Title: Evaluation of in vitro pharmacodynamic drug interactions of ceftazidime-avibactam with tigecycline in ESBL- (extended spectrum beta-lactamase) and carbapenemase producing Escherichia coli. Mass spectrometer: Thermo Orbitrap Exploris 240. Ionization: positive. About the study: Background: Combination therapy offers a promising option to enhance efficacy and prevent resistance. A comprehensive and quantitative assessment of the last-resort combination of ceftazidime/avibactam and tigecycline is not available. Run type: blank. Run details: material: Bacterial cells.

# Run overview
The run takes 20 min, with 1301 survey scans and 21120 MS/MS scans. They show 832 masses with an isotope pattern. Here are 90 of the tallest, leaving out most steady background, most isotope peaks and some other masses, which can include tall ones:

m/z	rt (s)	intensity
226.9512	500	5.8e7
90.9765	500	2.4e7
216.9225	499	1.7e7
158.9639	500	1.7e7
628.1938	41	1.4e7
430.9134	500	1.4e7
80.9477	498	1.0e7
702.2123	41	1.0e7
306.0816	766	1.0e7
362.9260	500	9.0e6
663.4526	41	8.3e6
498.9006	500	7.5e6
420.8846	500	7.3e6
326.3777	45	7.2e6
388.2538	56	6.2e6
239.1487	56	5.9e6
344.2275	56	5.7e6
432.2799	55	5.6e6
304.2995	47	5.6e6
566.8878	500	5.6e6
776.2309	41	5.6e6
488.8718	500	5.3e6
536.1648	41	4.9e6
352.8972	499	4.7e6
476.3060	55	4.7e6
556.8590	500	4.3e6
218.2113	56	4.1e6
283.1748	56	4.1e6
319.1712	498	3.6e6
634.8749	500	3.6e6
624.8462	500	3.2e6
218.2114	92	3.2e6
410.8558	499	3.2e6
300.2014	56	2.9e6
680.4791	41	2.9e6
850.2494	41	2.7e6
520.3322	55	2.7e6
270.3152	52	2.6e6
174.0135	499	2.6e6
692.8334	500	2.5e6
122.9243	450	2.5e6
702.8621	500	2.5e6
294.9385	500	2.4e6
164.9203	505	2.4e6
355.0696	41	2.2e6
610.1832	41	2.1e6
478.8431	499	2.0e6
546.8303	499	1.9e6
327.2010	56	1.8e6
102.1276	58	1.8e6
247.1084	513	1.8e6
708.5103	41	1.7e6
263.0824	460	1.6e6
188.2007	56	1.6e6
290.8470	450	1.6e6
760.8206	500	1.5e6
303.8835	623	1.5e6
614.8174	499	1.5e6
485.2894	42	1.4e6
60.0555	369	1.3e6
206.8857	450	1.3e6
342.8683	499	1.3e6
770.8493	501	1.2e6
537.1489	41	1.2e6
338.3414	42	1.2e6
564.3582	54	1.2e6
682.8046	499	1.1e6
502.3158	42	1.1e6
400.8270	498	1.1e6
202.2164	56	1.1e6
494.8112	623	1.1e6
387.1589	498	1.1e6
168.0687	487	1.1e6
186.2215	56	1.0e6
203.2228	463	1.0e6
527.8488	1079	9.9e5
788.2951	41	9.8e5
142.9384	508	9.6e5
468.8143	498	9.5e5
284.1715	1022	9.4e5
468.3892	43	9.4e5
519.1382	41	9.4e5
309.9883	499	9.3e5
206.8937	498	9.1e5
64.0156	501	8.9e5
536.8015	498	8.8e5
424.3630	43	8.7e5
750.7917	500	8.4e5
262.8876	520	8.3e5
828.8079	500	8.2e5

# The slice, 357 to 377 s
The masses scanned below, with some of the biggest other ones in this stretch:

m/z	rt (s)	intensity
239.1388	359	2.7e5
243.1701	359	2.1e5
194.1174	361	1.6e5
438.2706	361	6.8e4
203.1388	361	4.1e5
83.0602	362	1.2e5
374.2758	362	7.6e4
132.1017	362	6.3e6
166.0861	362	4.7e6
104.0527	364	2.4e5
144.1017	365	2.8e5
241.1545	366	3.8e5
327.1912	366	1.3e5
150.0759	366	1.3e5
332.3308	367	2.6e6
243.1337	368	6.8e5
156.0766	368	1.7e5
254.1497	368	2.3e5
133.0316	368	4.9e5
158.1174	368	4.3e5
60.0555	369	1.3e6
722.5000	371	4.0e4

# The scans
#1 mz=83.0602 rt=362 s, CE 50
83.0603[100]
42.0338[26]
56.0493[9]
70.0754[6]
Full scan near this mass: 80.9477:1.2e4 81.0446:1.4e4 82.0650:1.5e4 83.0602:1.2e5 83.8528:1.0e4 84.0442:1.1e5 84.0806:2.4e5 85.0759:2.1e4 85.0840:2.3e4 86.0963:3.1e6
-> The ion is C4H7N2+. Confidence 1.00.
Fragment ions:
- 42.0338 C2H4N+ loss of C2H3N
- 56.0493 C3H6N+ loss of HCN
- 83.0603 C4H7N2+ precursor

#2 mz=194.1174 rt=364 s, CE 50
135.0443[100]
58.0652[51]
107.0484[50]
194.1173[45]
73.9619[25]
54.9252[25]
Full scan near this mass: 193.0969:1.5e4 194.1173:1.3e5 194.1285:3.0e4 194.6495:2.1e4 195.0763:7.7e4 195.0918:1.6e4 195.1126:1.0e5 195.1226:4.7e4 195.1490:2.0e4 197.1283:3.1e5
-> Precursor loses C3H9N to 135.0443. By mass alone: 58.0652 C3H8N+.

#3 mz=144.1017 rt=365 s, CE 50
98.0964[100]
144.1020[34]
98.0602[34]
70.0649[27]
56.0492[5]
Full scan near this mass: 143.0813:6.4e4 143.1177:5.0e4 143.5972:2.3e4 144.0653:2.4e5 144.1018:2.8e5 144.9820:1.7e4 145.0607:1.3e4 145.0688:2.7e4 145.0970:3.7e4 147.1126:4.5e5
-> The ion is C7H14NO2+. Confidence 1.00. Likely class: Carboxylic acids and derivatives.
Fragment ions:
- 56.0492 C3H6N+ loss of C4H8O2
- 70.0649 C4H8N+ loss of C3H6O2
- 98.0602 C5H8NO+ loss of C2H6O
- 98.0964 C6H12N+ loss of CH2O2
- 144.1020 C7H14NO2+ precursor

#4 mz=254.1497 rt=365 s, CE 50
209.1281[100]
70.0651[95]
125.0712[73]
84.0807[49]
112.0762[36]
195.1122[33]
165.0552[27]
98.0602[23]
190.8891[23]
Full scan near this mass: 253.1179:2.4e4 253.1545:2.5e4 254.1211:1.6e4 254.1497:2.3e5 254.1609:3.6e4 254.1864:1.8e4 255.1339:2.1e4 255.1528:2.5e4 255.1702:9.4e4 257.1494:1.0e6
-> The ion is C12H20N3O3+. Confidence 0.92. Likely class: Carboxylic acids and derivatives.
Fragment ions:
- 70.0651 C4H8N+ loss of C8H12N2O3
- 84.0807 C5H10N+ loss of C7H10N2O3
- 98.0602 C5H8NO+ loss of C7H12N2O2
- 112.0762 C6H10NO+ loss of C6H10N2O2
- 125.0712 C6H9N2O+ loss of C6H11NO2
- 165.0552 C9H9O3+ loss of C3H11N3
- 195.1122 C10H15N2O2+ loss of C2H5NO
- 209.1281 C11H17N2O2+ loss of CH3NO

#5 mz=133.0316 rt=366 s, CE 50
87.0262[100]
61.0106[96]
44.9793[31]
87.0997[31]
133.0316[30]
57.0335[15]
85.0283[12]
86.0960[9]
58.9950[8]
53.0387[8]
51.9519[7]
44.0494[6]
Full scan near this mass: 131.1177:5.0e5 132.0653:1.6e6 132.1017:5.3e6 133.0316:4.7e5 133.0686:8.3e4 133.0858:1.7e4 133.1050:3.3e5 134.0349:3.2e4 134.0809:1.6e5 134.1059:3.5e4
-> The ion is C5H9O2S+. Confidence 1.00.
Fragment ions:
- 44.9793 CHS+ loss of C4H8O2
- 53.0387 C4H5+ loss of CH4O2S
- 57.0335 C3H5O+ loss of C2H4OS
- 58.9950 C2H3S+ loss of C3H6O2
- 61.0106 C2H5S+ loss of C3H4O2
- 85.0283 C4H5O2+ loss of CH4S
- 87.0262 C4H7S+ loss of CH2O2
- 133.0316 C5H9O2S+ precursor

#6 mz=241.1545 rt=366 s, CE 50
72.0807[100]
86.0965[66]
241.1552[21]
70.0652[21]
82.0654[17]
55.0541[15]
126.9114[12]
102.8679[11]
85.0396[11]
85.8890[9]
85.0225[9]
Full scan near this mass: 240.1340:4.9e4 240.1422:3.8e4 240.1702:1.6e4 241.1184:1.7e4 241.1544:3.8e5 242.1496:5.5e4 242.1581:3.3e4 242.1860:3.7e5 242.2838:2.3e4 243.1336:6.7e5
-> The ion is C12H21N2O3+. Confidence 1.00. Likely class: Carboxylic acids and derivatives.
Fragment ions:
- 55.0541 C4H7+ loss of C8H14N2O3
- 70.0652 C4H8N+ loss of C8H13NO3
- 72.0807 C4H10N+ loss of C8H11NO3
- 82.0654 C5H8N+ loss of C7H13NO3
- 85.0396 C3H5N2O+ loss of C9H16O2
- 86.0965 C5H12N+ loss of C7H9NO3
- 241.1552 C12H21N2O3+ precursor

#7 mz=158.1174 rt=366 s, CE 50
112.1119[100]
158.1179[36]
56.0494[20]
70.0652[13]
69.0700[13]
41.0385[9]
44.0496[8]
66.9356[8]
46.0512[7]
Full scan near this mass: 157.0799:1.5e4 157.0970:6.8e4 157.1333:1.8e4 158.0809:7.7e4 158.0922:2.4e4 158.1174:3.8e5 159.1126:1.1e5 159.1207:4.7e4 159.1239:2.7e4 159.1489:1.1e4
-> Likely formula C8H15NO2 ([M+H]+, ion C8H16NO2+). Confidence 0.84. Likely class: Carboxylic acids and derivatives.
Candidates for C8H15NO2 [M+H]+, with the chance of each:
- 15% 2-(ethenylamino)-4-methylpentanoic acid, C=CNC(CC(C)C)C(=O)O
- 9% 2-methyl-4-(2-methylpropyl)-1,3-oxazolidin-5-one, CC(C)CC1NC(C)OC1=O
- 6% 2-(pentylideneamino)propanoic acid, CCCCC=NC(C)C(=O)O
- 5% C=CNC(C(=O)O)C(C)CC (in silico)
- 65% none of these
Fragment ions:
- 41.0385 C3H5+ loss of C5H11NO2
- 44.0496 C2H6N+ loss of C6H10O2
- 56.0494 C3H6N+ loss of C5H10O2
- 69.0700 C5H9+ loss of C3H7NO2
- 70.0652 C4H8N+ loss of C4H8O2
- 112.1119 C7H14N+ loss of CH2O2
- 158.1179 C8H16NO2+ precursor

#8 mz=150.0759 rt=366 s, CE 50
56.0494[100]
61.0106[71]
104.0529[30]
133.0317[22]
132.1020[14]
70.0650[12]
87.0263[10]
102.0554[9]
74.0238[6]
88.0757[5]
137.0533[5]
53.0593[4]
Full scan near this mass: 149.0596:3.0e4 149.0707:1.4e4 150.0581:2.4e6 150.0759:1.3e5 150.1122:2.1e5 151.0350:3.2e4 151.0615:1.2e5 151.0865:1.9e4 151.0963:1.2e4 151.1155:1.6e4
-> Likely formula C5H11NO4 ([M+H]+, ion C5H12NO4+). Much of the strong signal is not assigned to this ion. The spectrum may be mixed.

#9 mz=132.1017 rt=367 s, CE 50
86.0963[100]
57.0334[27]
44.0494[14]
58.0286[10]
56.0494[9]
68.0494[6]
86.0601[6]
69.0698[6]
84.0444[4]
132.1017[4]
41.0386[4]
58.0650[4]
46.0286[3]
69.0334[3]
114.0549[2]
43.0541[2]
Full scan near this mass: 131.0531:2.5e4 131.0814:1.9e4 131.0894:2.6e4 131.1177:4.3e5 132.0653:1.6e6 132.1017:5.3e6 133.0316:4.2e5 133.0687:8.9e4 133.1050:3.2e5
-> The ion is C6H14NO2+. Confidence 1.00. Likely class: Carboxylic acids and derivatives.
Fragment ions:
- 41.0386 C3H5+ loss of C3H9NO2
- 44.0494 C2H6N+ loss of C4H8O2
- 56.0494 C3H6N+ loss of C3H8O2
- 57.0334 C3H5O+ loss of C3H9NO
- 58.0286 C2H4NO+ loss of C4H10O
- 68.0494 C4H6N+
- 69.0698 C5H9+ loss of CH5NO2
- 84.0444 C4H6NO+
- 86.0601 C4H8NO+ loss of C2H6O
- 86.0963 C5H12N+ loss of CH2O2
- 132.1017 C6H14NO2+ precursor

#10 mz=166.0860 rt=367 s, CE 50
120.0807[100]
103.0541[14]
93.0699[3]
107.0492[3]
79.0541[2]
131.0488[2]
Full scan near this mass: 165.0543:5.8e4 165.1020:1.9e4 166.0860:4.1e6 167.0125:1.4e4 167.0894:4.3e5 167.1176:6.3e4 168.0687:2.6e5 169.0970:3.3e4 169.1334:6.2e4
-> [M+H]+ of Phenylalanine (C9H11NO2); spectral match. NC(Cc1ccccc1)C(=O)O. Compound class: Carboxylic acids and derivatives.
Fragment ions:
- 79.0541 C6H7+ loss of C3H5NO2
- 93.0699 C7H9+ loss of C2H3NO2
- 103.0541 C8H7+ loss of CH5NO2
- 107.0492 C7H7O+ loss of C2H5NO
- 120.0807 C8H10N+ loss of CH2O2
- 131.0488 C9H7O+ loss of H2O + NH3

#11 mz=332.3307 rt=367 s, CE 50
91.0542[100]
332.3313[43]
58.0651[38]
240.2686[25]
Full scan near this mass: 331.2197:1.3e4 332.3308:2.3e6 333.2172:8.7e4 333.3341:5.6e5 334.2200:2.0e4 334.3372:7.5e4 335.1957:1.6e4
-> Benzyl-dimethyl-tetradecylammonium, CCCCCCCCCCCCCC[N+](C)(C)Cc1ccccc1 or a close isomer (C23H42N, [M]+). Confidence 0.97. Likely class: Benzene and substituted derivatives.
Fragment ions:
- 58.0651 C3H8N+
- 91.0542 C7H7+
- 240.2686 C16H34N+ loss of C7H8
- 332.3313 C23H42N+ precursor

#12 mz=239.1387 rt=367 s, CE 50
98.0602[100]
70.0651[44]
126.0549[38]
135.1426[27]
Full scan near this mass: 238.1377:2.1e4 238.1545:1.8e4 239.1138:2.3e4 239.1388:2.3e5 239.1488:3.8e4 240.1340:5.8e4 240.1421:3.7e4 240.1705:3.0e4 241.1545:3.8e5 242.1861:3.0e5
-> The ion is C12H19N2O3+. Confidence 0.99.
Candidates for C12H18N2O3 [M+H]+, with the chance of each:
- 14% O=C1CCCN1CC(=O)N1CC(O)(C2CC2)C1
- 86% none of these
Fragment ions:
- 70.0651 C4H8N+ loss of C8H11NO3
- 98.0602 C5H8NO+ loss of C7H11NO2
- 126.0549 C6H8NO2+ loss of C6H11NO

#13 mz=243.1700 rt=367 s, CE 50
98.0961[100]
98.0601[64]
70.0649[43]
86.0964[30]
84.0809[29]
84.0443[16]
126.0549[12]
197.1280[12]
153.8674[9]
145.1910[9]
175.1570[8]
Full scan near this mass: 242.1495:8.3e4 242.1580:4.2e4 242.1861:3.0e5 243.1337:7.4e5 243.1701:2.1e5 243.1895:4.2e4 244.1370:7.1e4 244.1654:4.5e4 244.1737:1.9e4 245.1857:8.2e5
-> The ion is C12H23N2O3+. Confidence 0.96.
Fragment ions:
- 70.0649 C4H8N+ loss of C8H15NO3
- 84.0443 C4H6NO+ loss of C8H17NO2
- 84.0809 C5H10N+ loss of C7H13NO3
- 86.0964 C5H12N+ loss of C7H11NO3
- 98.0601 C5H8NO+ loss of C7H15NO2
- 98.0961 C6H12N+ loss of C6H11NO3
- 126.0549 C6H8NO2+ loss of C6H15NO
- 197.1280 C10H17N2O2+ loss of C2H6O

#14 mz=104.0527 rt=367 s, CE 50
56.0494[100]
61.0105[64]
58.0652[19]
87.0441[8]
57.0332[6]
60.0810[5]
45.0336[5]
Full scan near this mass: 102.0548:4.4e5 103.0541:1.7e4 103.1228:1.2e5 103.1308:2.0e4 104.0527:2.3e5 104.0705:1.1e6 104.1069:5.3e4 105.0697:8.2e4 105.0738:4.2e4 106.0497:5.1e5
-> Likely formula C4H9NS ([M+H]+, ion C4H10NS+). Confidence 0.93.
Candidates for C4H9NS [M+H]+, with the chance of each:
- 17% CSCCC=N (in silico)
- 10% 1-(methylsulfanylmethyl)aziridine, CSCN1CC1
- 5% N-(methylsulfanylmethyl)ethenamine, C=CNCSC
- 68% none of these
Fragment ions:
- 56.0494 C3H6N+ loss of CH4S
- 58.0652 C3H8N+ loss of CH2S
- 60.0810 C3H10N+ loss of CS
- 61.0105 C2H5S+ loss of C2H5N

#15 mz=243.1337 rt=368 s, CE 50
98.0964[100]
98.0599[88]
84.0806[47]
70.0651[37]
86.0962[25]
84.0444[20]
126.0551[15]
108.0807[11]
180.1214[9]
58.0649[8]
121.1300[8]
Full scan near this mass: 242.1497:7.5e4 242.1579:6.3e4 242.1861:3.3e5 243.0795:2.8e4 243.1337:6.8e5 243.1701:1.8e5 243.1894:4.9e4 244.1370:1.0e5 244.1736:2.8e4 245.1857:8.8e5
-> The ion is C11H19N2O4+. Confidence 0.99.
Fragment ions:
- 58.0649 C3H8N+ loss of C8H11NO4
- 70.0651 C4H8N+ loss of C7H11NO4
- 84.0444 C4H6NO+ loss of C7H13NO3
- 84.0806 C5H10N+ loss of C6H9NO4
- 86.0962 C5H12N+ loss of C6H7NO4
- 98.0599 C5H8NO+ loss of C6H11NO3
- 98.0964 C6H12N+ loss of C5H7NO4
- 108.0807 C7H10N+ loss of C4H9NO4
- 126.0551 C6H8NO2+ loss of C5H11NO2

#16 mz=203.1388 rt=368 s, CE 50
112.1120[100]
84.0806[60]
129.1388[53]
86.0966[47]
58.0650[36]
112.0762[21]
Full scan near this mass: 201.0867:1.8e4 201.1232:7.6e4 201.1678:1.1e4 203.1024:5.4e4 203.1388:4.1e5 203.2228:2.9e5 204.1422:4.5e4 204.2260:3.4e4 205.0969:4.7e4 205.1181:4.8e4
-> The ion is C9H19N2O3+. Confidence 1.00.
Fragment ions:
- 58.0650 C3H8N+ loss of C6H11NO3
- 84.0806 C5H10N+ loss of C4H9NO3
- 86.0966 C5H12N+ loss of C4H7NO3
- 112.0762 C6H10NO+ loss of C3H9NO2
- 112.1120 C7H14N+ loss of C2H5NO3
- 129.1388 C7H17N2+ loss of C2H2O3

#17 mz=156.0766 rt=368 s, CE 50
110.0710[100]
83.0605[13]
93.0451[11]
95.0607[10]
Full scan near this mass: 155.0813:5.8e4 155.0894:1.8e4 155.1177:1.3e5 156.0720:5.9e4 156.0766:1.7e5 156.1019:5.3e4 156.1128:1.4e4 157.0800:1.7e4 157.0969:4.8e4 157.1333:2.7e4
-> [M+H]+ of C6H9N3O2: histidine, NC(Cc1c[nH]cn1)C(=O)O. Confidence 0.90. Likely class: Carboxylic acids and derivatives.
Candidates for C6H9N3O2 [M+H]+, with the chance of each:
- 90% histidine, NC(Cc1c[nH]cn1)C(=O)O
- 10% none of these
Fragment ions:
- 83.0605 C4H7N2+ loss of C2H3NO2
- 93.0451 C5H5N2+ loss of CH5NO2
- 95.0607 C5H7N2+ loss of CH3NO2
- 110.0710 C5H8N3+ histidine immonium

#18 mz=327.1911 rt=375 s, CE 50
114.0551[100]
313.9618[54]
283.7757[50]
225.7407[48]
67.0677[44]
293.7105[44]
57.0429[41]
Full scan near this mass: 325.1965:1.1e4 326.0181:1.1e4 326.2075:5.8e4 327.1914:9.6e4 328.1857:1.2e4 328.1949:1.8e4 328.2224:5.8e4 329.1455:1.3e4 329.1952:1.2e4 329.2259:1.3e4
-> Tentative composition C16H27N2O5+. A better scan would help confirm this. Much of the strong signal is not assigned to this ion.

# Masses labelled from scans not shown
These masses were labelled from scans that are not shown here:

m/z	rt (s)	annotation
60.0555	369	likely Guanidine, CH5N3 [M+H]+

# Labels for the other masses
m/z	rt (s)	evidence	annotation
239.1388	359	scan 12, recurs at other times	C12H19N2O3+ (perhaps background, or a peak's tail)
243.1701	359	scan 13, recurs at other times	C12H23N2O3+ (perhaps background, or a peak's tail)
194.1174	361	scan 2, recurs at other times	unknown (perhaps background, or a peak's tail)
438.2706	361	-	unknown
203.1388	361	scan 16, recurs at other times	C9H19N2O3+ (perhaps background, or a peak's tail)
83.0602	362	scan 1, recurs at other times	C4H7N2+ (perhaps background, or a peak's tail)
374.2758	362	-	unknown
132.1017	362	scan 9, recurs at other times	C6H14NO2+ (perhaps background, or a peak's tail)
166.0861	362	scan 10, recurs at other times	putatively Phenylalanine, C9H11NO2 [M+H]+ (perhaps background, or a peak's tail)
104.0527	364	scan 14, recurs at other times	probably C4H9NS [M+H]+ (perhaps background, or a peak's tail)
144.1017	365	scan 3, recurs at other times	C7H14NO2+ (perhaps background, or a peak's tail)
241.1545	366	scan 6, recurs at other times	C12H21N2O3+ (perhaps background, or a peak's tail)
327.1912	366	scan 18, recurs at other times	tentatively C16H27N2O5+ (the spectrum may be mixed) (perhaps background, or a peak's tail)
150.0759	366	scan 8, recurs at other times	probably C5H11NO4 [M+H]+ (the spectrum may be mixed) (perhaps background, or a peak's tail)
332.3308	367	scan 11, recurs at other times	Benzyl-dimethyl-tetradecylammonium or an isomer, C23H42N [M]+, usually a lab contaminant (perhaps background, or a peak's tail)
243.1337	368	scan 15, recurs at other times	C11H19N2O4+ (perhaps background, or a peak's tail)
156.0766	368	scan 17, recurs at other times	histidine, C6H9N3O2 [M+H]+ (perhaps background, or a peak's tail)
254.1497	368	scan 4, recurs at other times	C12H20N3O3+ (perhaps background, or a peak's tail)
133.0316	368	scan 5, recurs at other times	C5H9O2S+ (perhaps background, or a peak's tail)
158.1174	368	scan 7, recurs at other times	probably C8H15NO2 [M+H]+ (perhaps background, or a peak's tail)
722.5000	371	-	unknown